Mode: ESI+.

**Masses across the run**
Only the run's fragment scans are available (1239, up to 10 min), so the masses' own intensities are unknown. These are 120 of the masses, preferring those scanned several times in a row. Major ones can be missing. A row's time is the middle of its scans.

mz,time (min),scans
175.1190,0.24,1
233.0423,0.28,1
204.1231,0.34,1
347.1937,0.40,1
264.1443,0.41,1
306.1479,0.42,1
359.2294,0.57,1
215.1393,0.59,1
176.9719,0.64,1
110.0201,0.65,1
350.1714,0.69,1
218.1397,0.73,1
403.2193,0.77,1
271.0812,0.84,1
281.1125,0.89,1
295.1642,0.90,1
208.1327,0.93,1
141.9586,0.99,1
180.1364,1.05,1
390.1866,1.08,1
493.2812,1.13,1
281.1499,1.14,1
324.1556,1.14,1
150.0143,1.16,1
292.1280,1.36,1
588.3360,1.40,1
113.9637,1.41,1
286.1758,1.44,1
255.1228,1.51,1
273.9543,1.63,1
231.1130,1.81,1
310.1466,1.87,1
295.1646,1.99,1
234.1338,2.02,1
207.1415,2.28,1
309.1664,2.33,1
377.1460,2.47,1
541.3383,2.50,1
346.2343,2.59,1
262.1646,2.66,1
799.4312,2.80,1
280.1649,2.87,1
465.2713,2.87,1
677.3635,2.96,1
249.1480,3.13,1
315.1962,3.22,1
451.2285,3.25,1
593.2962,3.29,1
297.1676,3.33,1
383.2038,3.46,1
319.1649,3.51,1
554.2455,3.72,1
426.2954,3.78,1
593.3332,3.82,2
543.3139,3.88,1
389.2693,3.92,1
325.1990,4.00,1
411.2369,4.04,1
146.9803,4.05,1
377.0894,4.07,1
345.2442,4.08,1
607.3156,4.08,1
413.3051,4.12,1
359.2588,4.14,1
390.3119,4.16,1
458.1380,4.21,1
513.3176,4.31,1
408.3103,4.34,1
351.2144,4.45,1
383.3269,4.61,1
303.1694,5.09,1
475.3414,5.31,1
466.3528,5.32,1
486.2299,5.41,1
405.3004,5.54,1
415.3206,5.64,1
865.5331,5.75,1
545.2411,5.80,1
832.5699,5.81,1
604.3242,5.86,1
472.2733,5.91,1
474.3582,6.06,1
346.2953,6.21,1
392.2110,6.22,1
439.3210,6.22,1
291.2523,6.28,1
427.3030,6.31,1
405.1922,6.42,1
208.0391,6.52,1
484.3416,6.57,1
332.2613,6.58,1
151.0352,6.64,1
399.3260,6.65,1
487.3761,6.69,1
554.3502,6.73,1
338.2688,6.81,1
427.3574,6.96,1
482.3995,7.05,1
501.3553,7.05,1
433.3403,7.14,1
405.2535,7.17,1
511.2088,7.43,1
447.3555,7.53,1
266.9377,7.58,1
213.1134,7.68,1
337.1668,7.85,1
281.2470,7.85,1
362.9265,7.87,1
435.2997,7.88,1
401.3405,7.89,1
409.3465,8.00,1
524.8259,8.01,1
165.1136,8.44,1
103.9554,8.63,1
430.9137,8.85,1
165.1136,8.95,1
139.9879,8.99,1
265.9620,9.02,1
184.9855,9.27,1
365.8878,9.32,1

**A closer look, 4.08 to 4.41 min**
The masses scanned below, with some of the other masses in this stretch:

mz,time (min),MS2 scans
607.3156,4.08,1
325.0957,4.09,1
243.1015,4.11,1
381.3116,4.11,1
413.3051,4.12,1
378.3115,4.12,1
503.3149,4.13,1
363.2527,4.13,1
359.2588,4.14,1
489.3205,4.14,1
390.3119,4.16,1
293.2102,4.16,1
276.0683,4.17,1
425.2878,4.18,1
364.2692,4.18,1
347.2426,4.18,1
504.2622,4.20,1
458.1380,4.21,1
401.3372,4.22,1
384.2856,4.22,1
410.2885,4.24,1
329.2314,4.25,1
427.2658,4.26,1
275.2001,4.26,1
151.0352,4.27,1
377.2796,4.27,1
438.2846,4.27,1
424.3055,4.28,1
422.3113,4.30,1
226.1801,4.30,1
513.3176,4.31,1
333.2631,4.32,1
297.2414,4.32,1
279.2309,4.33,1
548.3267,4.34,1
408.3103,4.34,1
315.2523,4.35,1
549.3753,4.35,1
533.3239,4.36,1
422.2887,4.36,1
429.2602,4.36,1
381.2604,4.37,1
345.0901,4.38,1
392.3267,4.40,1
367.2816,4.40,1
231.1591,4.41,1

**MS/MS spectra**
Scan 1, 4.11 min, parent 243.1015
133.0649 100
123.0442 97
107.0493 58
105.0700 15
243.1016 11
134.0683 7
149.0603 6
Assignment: [M+H]+, C15H14O3, C1c2ccc(O)cc2OCC1c1ccc(O)cc1, Equol [level 2].
Assigned peaks: 243.1016 C15H15O3+ precursor; 149.0603 C9H9O2+ from *C1COc2cc(O)ccc2C1; 133.0649 C9H9O+; 123.0442 C7H7O2+; 107.0493 C7H7O+ hydroxybenzyl; 105.0700 C8H9+

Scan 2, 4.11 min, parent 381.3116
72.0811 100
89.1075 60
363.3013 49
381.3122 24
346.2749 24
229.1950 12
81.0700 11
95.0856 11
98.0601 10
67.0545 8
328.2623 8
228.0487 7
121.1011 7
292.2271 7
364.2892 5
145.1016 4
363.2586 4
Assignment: Ion C22H41N2O3+, likely [M+H]+ of C22H40N2O3; structure open.
Assigned peaks: 381.3122 C22H41N2O3+ precursor; 363.3013 C22H39N2O2+; 346.2749 C22H36NO2+; 328.2623 C22H34NO+; 292.2271 C18H30NO2+; 145.1016 C11H13+; 121.1011 C9H13+; 98.0601 C5H8NO+; 95.0856 C7H11+; 89.1075 C4H13N2+; 81.0700 C6H9+; 72.0811 C4H10N+; 67.0545 C5H7+
Possible structures for C22H40N2O3 [M+H]+ (probability): CCCCCC(O)C=CC1CCC(=O)C1CCCCC(=O)NCCCCN (in silico) 11%; not listed 89%

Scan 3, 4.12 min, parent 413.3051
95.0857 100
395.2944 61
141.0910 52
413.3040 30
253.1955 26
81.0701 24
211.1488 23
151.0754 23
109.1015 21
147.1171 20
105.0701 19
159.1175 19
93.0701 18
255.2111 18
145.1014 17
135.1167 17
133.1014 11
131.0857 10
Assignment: Ion formula C27H41O3+; adduct and structure open.
Assigned peaks: 413.3040 C27H41O3+ precursor; 395.2944 C27H39O2+; 255.2111 C19H27+; 253.1955 C19H25+; 211.1488 C16H19+; 159.1175 C12H15+; 151.0754 C9H11O2+; 147.1171 C11H15+; 145.1014 C11H13+; 141.0910 C8H13O2+; 135.1167 C10H15+; 133.1014 C10H13+; 131.0857 C10H11+; 109.1015 C8H13+; 105.0701 C8H9+; 95.0857 C7H11+; 93.0701 C7H9+; 81.0701 C6H9+

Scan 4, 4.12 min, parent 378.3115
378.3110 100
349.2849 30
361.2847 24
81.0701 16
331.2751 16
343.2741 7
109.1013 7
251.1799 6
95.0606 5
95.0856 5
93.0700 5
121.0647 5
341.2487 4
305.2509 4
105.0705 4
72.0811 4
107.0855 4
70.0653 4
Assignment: Best formula C22H39N3O2 as [M+H]+; not identified further.
Assigned peaks: 378.3110 C22H40N3O2+ precursor; 361.2847 C22H37N2O2+; 349.2849 C21H37N2O2+; 343.2741 C22H35N2O+; 331.2751 C21H35N2O+; 121.0647 C8H9O+; 109.1013 C8H13+; 107.0855 C8H11+; 105.0705 C8H9+; 95.0856 C7H11+; 95.0606 C5H7N2+; 93.0700 C7H9+; 81.0701 C6H9+; 72.0811 C4H10N+; 70.0653 C4H8N+

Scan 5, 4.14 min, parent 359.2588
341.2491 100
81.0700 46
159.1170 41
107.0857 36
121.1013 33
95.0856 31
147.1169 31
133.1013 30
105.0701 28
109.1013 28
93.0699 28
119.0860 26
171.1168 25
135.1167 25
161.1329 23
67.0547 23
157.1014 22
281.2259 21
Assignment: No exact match. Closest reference: Deoxycholic acid, CC(CCC(=O)O)C1CCC2C3CCC4CC(O)CCC4(C)C3CC(O)C12C ([M+H-H2O]+ 375.2894), shifted by -16.0313 (-CH4). (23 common, 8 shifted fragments) Ion formula C23H35O3+. The formula is firmer than the structure.
Assigned peaks: 341.2491 C23H33O2+; 171.1168 C13H15+; 161.1329 C12H17+; 159.1170 C12H15+; 157.1014 C12H13+; 147.1169 C11H15+; 135.1167 C10H15+; 133.1013 C10H13+; 121.1013 C9H13+; 119.0860 C9H11+; 109.1013 C8H13+; 107.0857 C8H11+; 105.0701 C8H9+; 95.0856 C7H11+; 93.0699 C7H9+; 81.0700 C6H9+; 67.0547 C5H7+

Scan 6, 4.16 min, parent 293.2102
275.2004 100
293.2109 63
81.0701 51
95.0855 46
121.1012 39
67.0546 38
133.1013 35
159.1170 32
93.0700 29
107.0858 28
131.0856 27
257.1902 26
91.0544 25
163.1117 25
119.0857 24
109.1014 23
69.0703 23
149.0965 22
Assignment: Ion formula C18H29O3+; adduct and structure open. Class: Fatty Acyls.
Assigned peaks: 293.2109 C18H29O3+ precursor; 275.2004 C18H27O2+; 257.1902 C18H25O+; 163.1117 C11H15O+; 159.1170 C12H15+; 149.0965 C10H13O+; 133.1013 C10H13+; 131.0856 C10H11+; 121.1012 C9H13+; 119.0857 C9H11+; 109.1014 C8H13+; 107.0858 C8H11+; 95.0855 C7H11+; 93.0700 C7H9+; 91.0544 C7H7+; 81.0701 C6H9+; 69.0703 C5H9+; 67.0546 C5H7+

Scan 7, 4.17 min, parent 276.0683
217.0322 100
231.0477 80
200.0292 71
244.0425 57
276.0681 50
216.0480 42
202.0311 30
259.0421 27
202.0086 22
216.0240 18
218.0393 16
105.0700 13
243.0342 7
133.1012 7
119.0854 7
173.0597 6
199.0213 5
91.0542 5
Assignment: Ion formula C14H14NO3S+; adduct and structure open.
Assigned peaks: 276.0681 C14H14NO3S+ precursor; 259.0421 C14H11O3S+; 244.0425 C13H10NO2S+; 231.0477 C13H11O2S+; 218.0393 C12H10O2S+•; 217.0322 C12H9O2S+; 216.0480 C12H10NOS+; 216.0240 C12H8O2S+•; 202.0086 C11H6O2S+•; 200.0292 C12H8OS+•; 199.0213 C12H7OS+; 173.0597 C11H9O2+; 119.0854 C9H11+; 105.0700 C8H9+; 91.0542 C7H7+

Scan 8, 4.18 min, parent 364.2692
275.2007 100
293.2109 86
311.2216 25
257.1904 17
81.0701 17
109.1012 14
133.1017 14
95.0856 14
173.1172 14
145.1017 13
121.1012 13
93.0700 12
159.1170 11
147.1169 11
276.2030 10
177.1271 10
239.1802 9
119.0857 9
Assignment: Ion C18H38NO6+, likely [M+NH4]+ of C18H34O6; structure open.
Assigned peaks: 311.2216 C18H31O4+; 293.2109 C18H29O3+; 275.2007 C18H27O2+; 177.1271 C12H17O+; 173.1172 C9H17O3+; 159.1170 C12H15+; 147.1169 C11H15+; 145.1017 C11H13+; 133.1017 C10H13+; 121.1012 C9H13+; 119.0857 C9H11+; 109.1012 C8H13+; 95.0856 C7H11+; 93.0700 C7H9+; 81.0701 C6H9+
Possible structures for C18H34O6 [M+NH4]+ (probability): Phloionic acid, O=C(O)CCCCCCCC(O)C(O)CCCCCCCC(=O)O 46%; not listed 54%

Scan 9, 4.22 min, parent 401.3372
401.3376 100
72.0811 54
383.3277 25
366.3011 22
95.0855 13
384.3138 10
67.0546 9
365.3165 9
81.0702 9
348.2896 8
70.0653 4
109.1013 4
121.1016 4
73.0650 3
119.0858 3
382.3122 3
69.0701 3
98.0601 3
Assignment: Ion C22H45N2O4+, likely [M+H]+ of C22H44N2O4; structure open.
Assigned peaks: 401.3376 C22H45N2O4+ precursor; 383.3277 C22H43N2O3+; 366.3011 C22H40NO3+; 365.3165 C22H41N2O2+; 348.2896 C22H38NO2+; 121.1016 C9H13+; 119.0858 C9H11+; 109.1013 C8H13+; 98.0601 C5H8NO+; 95.0855 C7H11+; 81.0702 C6H9+; 73.0650 C4H9O+; 72.0811 C4H10N+; 70.0653 C4H8N+; 69.0701 C5H9+; 67.0546 C5H7+

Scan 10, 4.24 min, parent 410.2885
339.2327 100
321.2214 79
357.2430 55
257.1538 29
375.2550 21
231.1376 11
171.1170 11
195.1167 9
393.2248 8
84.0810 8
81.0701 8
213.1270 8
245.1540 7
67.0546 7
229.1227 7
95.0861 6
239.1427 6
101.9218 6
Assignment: Ion C23H40NO5+, likely [M+NH4]+ of C23H36O5; structure open.
Assigned peaks: 375.2550 C23H35O4+; 357.2430 C23H33O3+; 339.2327 C23H31O2+; 321.2214 C23H29O+; 213.1270 C15H17O+; 195.1167 C15H15+; 171.1170 C13H15+; 95.0861 C7H11+; 81.0701 C6H9+; 67.0546 C5H7+
Possible structures for C23H36O5 [M+NH4]+ (probability): CC(CC(=O)O)C1CCC2C3C(=O)CC4CC(O)CCC4(C)C3CC(O)C12C 48%; CC12CCC(O)CC1CC(=O)C1C2CC(O)C2(C)C(CCCC(=O)O)CCC12 5%; CC(CCC(=O)O)C1CCC2C3C(O)CC4CC(O)CCC4(C)C3CC3OC312 4%; not listed 43%

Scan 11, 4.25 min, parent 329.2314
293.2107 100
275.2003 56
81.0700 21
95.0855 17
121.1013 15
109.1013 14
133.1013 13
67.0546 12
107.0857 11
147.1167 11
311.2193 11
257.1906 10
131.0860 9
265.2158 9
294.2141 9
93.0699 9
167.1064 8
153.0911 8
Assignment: Comes out with scan 8, and together they fit one molecule, C18H34O6, as [M+NH4]+ there and [M+H-H2O]+ here. So this ion is probably C18H33O5+.
Assigned peaks: 293.2107 C18H29O3+; 275.2003 C18H27O2+; 265.2158 C17H29O2+; 257.1906 C18H25O+; 167.1064 C10H15O2+; 153.0911 C9H13O2+; 147.1167 C11H15+; 133.1013 C10H13+; 131.0860 C10H11+; 121.1013 C9H13+; 109.1013 C8H13+; 107.0857 C8H11+; 95.0855 C7H11+; 93.0699 C7H9+; 81.0700 C6H9+; 67.0546 C5H7+

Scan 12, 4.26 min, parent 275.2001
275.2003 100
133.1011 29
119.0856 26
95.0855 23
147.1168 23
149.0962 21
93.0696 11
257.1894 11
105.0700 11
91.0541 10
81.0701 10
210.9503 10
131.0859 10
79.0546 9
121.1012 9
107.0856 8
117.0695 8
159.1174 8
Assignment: Formula only (level 4): ion C18H27O2+; adduct uncertain.
Assigned peaks: 275.2003 C18H27O2+ precursor; 257.1894 C18H25O+; 159.1174 C12H15+; 149.0962 C10H13O+; 147.1168 C11H15+; 133.1011 C10H13+; 131.0859 C10H11+; 121.1012 C9H13+; 119.0856 C9H11+; 117.0695 C9H9+; 107.0856 C8H11+; 105.0700 C8H9+; 95.0855 C7H11+; 93.0696 C7H9+; 91.0541 C7H7+; 81.0701 C6H9+; 79.0546 C6H7+

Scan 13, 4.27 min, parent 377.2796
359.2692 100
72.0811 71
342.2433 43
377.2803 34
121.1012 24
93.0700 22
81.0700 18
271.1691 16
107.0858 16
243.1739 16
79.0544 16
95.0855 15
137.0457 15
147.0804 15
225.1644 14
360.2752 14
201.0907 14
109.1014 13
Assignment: Ion C22H37N2O3+, likely [M+H]+ of C22H36N2O3; structure open.
Assigned peaks: 377.2803 C22H37N2O3+ precursor; 359.2692 C22H35N2O2+; 342.2433 C22H32NO2+; 243.1739 C17H23O+; 201.0907 C13H13O2+; 147.0804 C10H11O+; 121.1012 C9H13+; 109.1014 C8H13+; 107.0858 C8H11+; 95.0855 C7H11+; 93.0700 C7H9+; 81.0700 C6H9+; 79.0544 C6H7+; 72.0811 C4H10N+

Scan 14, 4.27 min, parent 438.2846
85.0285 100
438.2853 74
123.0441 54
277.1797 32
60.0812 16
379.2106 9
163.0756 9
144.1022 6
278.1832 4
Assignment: Level 3: CAR 17:4;O2 | C24H39NO6 | [M+H]+.
Assigned peaks: 438.2853 C24H40NO6+ precursor; 379.2106 C21H31O6+; 277.1797 C17H25O3+; 163.0756 C10H11O2+; 144.1022 C7H14NO2+; 123.0441 C7H7O2+; 85.0285 C4H5O2+; 60.0812 C3H10N+

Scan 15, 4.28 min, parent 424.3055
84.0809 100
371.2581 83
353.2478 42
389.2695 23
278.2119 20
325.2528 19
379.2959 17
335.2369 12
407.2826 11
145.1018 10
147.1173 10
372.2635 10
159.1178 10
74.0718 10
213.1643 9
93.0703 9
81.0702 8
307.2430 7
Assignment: Ion formula C24H42NO5+; adduct and structure open. Class: Steroids and steroid derivatives.
Assigned peaks: 389.2695 C24H37O4+; 371.2581 C24H35O3+; 353.2478 C24H33O2+; 335.2369 C24H31O+; 325.2528 C23H33O+; 307.2430 C23H31+; 278.2119 C17H28NO2+; 213.1643 C16H21+; 159.1178 C12H15+; 147.1173 C11H15+; 145.1018 C11H13+; 93.0703 C7H9+; 81.0702 C6H9+

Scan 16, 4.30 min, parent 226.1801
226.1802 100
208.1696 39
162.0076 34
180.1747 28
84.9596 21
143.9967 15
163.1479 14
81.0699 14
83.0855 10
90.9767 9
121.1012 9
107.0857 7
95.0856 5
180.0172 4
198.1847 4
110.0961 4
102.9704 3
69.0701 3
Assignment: Ion formula C13H24NO2+; adduct and structure open.
Assigned peaks: 226.1802 C13H24NO2+ precursor; 208.1696 C13H22NO+; 198.1847 C12H24NO+; 180.1747 C12H22N+; 163.1479 C12H19+; 121.1012 C9H13+; 110.0961 C7H12N+; 107.0857 C8H11+; 95.0856 C7H11+; 83.0855 C6H11+; 81.0699 C6H9+; 69.0701 C5H9+

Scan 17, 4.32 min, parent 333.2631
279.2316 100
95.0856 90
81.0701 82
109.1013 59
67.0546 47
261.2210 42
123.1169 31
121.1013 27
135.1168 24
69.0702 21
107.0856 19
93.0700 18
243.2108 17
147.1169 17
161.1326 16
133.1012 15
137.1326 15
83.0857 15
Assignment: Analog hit: 13,14-dihydro Prostaglandin F1-alpha | CCCCCC(O)CCC1C(O)CC(O)C1CCCCCCC(=O)O | [M+H]+ | delta -26.0157 | -C2H2. 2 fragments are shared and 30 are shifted. So [M+H]+ of C18H36O5. Reads as C2H2 fewer. Treat the relationship as a lead only.
Assigned peaks: 279.2316 C18H31O2+; 261.2210 C18H29O+; 243.2108 C18H27+; 161.1326 C12H17+; 147.1169 C11H15+; 137.1326 C10H17+; 135.1168 C10H15+; 133.1012 C10H13+; 123.1169 C9H15+; 121.1013 C9H13+; 109.1013 C8H13+; 107.0856 C8H11+; 95.0856 C7H11+; 93.0700 C7H9+; 83.0857 C6H11+; 81.0701 C6H9+; 69.0702 C5H9+; 67.0546 C5H7+

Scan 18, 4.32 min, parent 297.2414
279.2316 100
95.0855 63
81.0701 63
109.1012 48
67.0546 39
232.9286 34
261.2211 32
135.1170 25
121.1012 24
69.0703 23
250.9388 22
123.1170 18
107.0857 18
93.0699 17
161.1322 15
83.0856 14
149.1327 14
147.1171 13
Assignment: Comes out with scan 17, and together they fit one molecule, C18H36O5, as [M+H]+ there and [M+H-2H2O]+ here. The ion is then C18H33O3+.
Assigned peaks: 279.2316 C18H31O2+; 261.2211 C18H29O+; 161.1322 C12H17+; 149.1327 C11H17+; 147.1171 C11H15+; 135.1170 C10H15+; 123.1170 C9H15+; 121.1012 C9H13+; 109.1012 C8H13+; 107.0857 C8H11+; 95.0855 C7H11+; 93.0699 C7H9+; 83.0856 C6H11+; 81.0701 C6H9+; 69.0703 C5H9+; 67.0546 C5H7+

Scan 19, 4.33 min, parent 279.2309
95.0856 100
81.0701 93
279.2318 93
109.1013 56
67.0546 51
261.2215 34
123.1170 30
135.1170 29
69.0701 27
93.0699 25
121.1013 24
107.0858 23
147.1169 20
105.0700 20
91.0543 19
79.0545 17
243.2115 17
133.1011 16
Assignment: Ion formula C18H31O2+; adduct and structure open.
Assigned peaks: 279.2318 C18H31O2+ precursor; 261.2215 C18H29O+; 243.2115 C18H27+; 147.1169 C11H15+; 135.1170 C10H15+; 133.1011 C10H13+; 123.1170 C9H15+; 121.1013 C9H13+; 109.1013 C8H13+; 107.0858 C8H11+; 105.0700 C8H9+; 95.0856 C7H11+; 93.0699 C7H9+; 91.0543 C7H7+; 81.0701 C6H9+; 79.0545 C6H7+; 69.0701 C5H9+; 67.0546 C5H7+

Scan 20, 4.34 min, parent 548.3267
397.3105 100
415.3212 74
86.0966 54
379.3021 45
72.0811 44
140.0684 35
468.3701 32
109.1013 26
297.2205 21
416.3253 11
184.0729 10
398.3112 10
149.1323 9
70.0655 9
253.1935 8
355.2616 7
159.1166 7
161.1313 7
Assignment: Tentative composition C27H50NO8S+.
Assigned peaks: 468.3701 C27H50NO5+; 379.3021 C24H43OS+; 297.2205 C21H29O+; 159.1166 C12H15+; 149.1323 C11H17+; 109.1013 C8H13+

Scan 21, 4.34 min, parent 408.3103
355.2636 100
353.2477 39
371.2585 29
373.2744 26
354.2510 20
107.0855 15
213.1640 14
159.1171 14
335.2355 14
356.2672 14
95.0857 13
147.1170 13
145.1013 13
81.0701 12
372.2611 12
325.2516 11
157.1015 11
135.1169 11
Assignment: Ion C24H42NO4+, likely [M+NH4]+ of C24H38O4; structure open. Class: Steroids and steroid derivatives.
Assigned peaks: 373.2744 C24H37O3+; 355.2636 C24H35O2+; 325.2516 C23H33O+; 213.1640 C16H21+; 159.1171 C12H15+; 157.1015 C12H13+; 147.1170 C11H15+; 145.1013 C11H13+; 135.1169 C10H15+; 107.0855 C8H11+; 95.0857 C7H11+; 81.0701 C6H9+
Possible structures (probability): 7alpha-hydroxy-3-oxo-5beta-cholan-24-oate, CC(CCC(=O)O)C1CCC2C3C(O)CC4CC(=O)CCC4(C)C3CCC12C as [M+NH4]+ 26%; Apocholic acid, CC(CCC(=O)O)C1CCC2=C3CCC4CC(O)CCC4(C)C3CC(O)C21C as [M+NH4]+ 6%; 3a,7k-chenodeoxy-cholic-acid, CC(CCC(=O)O)C1CCC2C3C(=O)CC4CC(O)CCC4(C)C3CCC12C as [M+NH4]+ 6%; CC(CCC(=O)O)C1CCC2C3C(O)CC4CC(N)CCC4(C)C3CC(O)C12C as [M+H]+ 4%; not listed 58%

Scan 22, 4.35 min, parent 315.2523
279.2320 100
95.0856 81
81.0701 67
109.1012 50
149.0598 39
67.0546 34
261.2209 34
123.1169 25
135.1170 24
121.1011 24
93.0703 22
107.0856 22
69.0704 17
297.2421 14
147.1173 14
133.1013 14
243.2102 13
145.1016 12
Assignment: Comes out with scan 17, and the two masses fit one molecule, C18H36O5, as [M+H]+ there and [M+H-H2O]+ here. That would make the ion C18H35O4+.
Assigned peaks: 297.2421 C18H33O3+; 279.2320 C18H31O2+; 261.2209 C18H29O+; 243.2102 C18H27+; 147.1173 C11H15+; 145.1016 C11H13+; 135.1170 C10H15+; 133.1013 C10H13+; 123.1169 C9H15+; 121.1011 C9H13+; 109.1012 C8H13+; 107.0856 C8H11+; 95.0856 C7H11+; 93.0703 C7H9+; 81.0701 C6H9+; 69.0704 C5H9+; 67.0546 C5H7+
Possible structures for C18H34O4 [M+H]+ (probability): 18-hydroxy-(9,10)-epoxy-octadecanoate, O=C(O)CCCCCCCC1OC1CCCCCCCCO 10%; not listed 90%

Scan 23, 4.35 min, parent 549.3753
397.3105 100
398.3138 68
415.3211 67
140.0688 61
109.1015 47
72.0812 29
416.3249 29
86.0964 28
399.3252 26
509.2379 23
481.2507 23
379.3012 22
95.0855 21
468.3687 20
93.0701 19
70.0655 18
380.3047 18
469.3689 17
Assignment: Small ions: 109.1015 C8H13+, 95.0855 C7H11+, 93.0701 C7H9+, 86.0964 C5H12N+, 72.0812 C4H10N+, 70.0655 C4H8N+.

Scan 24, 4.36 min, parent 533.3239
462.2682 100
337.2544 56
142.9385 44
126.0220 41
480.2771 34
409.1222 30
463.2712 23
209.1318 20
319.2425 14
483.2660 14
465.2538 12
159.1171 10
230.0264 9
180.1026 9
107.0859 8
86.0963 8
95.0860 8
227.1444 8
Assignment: Likely Taurocholic acid, CC(CCC(=O)NCCS(=O)(=O)O)C1CCC2C3C(O)CC4CC(O)CCC4(C)C3CC(O)C12C or a close isomer (C26H45NO7S, [M+NH4]+).
Assigned peaks: 483.2660 C25H41NO6S+•; 480.2771 C26H42NO5S+; 465.2538 C25H39NO5S+•; 462.2682 C26H40NO4S+; 337.2544 C24H33O+; 230.0264 C12H8NO2S+; 180.1026 C10H14NO2+; 159.1171 C12H15+; 126.0220 C2H8NO3S+; 107.0859 C8H11+; 95.0860 C7H11+; 86.0963 C5H12N+

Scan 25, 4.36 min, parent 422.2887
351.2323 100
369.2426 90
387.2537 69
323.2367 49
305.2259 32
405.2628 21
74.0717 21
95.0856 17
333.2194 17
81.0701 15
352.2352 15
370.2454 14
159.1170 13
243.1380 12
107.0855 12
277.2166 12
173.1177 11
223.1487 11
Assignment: Tentatively 3a-7,12-diketo-cholanic-acid, CC(CCC(=O)O)C1CCC2C3C(=O)CC4CC(O)CCC4(C)C3CC(=O)C12C or a related isomer (C24H36O5, [M+NH4]+).
Assigned peaks: 405.2628 C24H37O5+; 387.2537 C24H35O4+; 369.2426 C24H33O3+; 351.2323 C24H31O2+; 323.2367 C23H31O+; 305.2259 C23H29+; 277.2166 C18H29O2+; 223.1487 C17H19+; 173.1177 C9H17O3+; 159.1170 C12H15+; 107.0855 C8H11+; 95.0856 C7H11+; 81.0701 C6H9+
Possible structures for C24H36O5 [M+NH4]+ (probability): 3a-7,12-diketo-cholanic-acid, CC(CCC(=O)O)C1CCC2C3C(=O)CC4CC(O)CCC4(C)C3CC(=O)C12C 33%; 3alpha-Hydroxy-1,7-dioxo-5beta-cholan-24-oic Acid, CC(CCC(=O)O)C1CCC2C3C(=O)CC4CC(O)CC(=O)C4(C)C3CCC12C 5%; CC(CCC(=O)O)C1CCC2C3CC(=O)C4CC(=O)CCC4(C)C3CC(O)C12C 3%; not listed 59%

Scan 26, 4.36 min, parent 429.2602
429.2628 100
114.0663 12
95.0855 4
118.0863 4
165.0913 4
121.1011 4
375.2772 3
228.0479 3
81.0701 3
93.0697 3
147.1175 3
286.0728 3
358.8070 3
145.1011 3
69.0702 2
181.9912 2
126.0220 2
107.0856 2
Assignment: Tentative composition C24H38NaO5+. Another ion of the same compound would help confirm this.

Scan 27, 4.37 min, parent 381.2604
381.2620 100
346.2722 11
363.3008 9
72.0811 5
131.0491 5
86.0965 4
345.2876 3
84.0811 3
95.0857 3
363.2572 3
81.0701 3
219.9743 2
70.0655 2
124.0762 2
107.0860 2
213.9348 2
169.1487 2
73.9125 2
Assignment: Small ions: 124.0762 C7H10NO+, 107.0860 C8H11+, 95.0857 C7H11+, 86.0965 C5H12N+, 84.0811 C5H10N+, 81.0701 C6H9+, 72.0811 C4H10N+, 70.0655 C4H8N+.

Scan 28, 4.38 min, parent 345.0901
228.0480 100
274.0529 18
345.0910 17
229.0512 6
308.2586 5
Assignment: Ion C17H17N2O4S+, likely [M+H]+ of C17H16N2O4S; structure open. This scan alone may not settle the call.
Assigned peaks: 345.0910 C17H17N2O4S+ precursor; 274.0529 C14H12NO3S+; 228.0480 C13H10NOS+

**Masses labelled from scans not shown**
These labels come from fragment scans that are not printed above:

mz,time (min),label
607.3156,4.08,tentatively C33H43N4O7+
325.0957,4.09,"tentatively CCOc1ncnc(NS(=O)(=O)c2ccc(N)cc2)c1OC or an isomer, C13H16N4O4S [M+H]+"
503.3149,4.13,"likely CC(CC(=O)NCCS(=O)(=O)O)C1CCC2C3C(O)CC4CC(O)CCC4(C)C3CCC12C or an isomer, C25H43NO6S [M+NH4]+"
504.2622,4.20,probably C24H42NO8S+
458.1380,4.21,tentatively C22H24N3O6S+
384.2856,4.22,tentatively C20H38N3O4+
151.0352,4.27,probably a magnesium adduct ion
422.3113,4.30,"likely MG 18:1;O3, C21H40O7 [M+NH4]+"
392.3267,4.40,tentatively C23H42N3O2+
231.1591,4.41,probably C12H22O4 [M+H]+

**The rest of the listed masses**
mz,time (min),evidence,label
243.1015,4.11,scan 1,"putatively Equol, C15H14O3 [M+H]+"
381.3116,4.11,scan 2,probably C22H40N2O3 [M+H]+
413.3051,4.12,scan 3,C27H41O3+
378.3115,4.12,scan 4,probably C22H39N3O2 [M+H]+
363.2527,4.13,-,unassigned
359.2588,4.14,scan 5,C23H35O3+
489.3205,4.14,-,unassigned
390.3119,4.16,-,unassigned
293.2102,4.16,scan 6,C18H29O3+
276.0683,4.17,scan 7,C14H14NO3S+
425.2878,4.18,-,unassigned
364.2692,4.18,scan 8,probably C18H34O6 [M+NH4]+
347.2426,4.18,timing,probably [M+H]+ of the molecule that gives 364.2692 (C18H34O6)
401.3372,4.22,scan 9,probably C22H44N2O4 [M+H]+
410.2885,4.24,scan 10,probably C23H36O5 [M+NH4]+
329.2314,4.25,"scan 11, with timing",probably [M+H-H2O]+ of the molecule that gives 364.2692 (C18H34O6)
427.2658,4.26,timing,probably [M+Na]+ of the molecule that gives 422.3113 (likely MG 18:1;O3)
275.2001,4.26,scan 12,C18H27O2+
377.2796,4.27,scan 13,probably C22H36N2O3 [M+H]+
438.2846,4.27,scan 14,"CAR 17:4;O2, C24H39NO6 [M+H]+"
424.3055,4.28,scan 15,C24H42NO5+
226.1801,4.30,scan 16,C13H24NO2+
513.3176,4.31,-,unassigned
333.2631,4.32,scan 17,probably C18H36O5 [M+H]+
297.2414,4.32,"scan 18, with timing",probably [M+H-2H2O]+ of the molecule that gives 333.2631 (C18H36O5)
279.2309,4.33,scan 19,C18H31O2+
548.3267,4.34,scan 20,tentatively C27H50NO8S+
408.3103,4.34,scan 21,probably C24H38O4 [M+NH4]+
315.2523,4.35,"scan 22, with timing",probably [M+H-H2O]+ of the molecule that gives 333.2631 (C18H36O5)
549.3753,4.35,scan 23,unassigned
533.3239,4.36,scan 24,"likely Taurocholic acid or an isomer, C26H45NO7S [M+NH4]+"
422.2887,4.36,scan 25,"tentatively 3a-7,12-diketo-cholanic-acid or an isomer, C24H36O5 [M+NH4]+"
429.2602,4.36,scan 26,tentatively C24H38NaO5+
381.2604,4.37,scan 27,unassigned
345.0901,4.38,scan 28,probably C17H16N2O4S [M+H]+
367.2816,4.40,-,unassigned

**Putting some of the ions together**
- At 4.18 min, 3 masses probably come from one molecule, C18H34O6: 364.2692 [M+NH4]+, 347.2426 [M+H]+ and 329.2314 [M+H-H2O]+.
- At 4.30 min, 2 masses probably come from one molecule, likely MG 18:1;O3 (C21H40O7): 422.3113 [M+NH4]+ and 427.2658 [M+Na]+.
- At 4.32 min, 3 masses probably come from one molecule, C18H36O5: 333.2631 [M+H]+, 315.2523 [M+H-H2O]+ and 297.2414 [M+H-2H2O]+.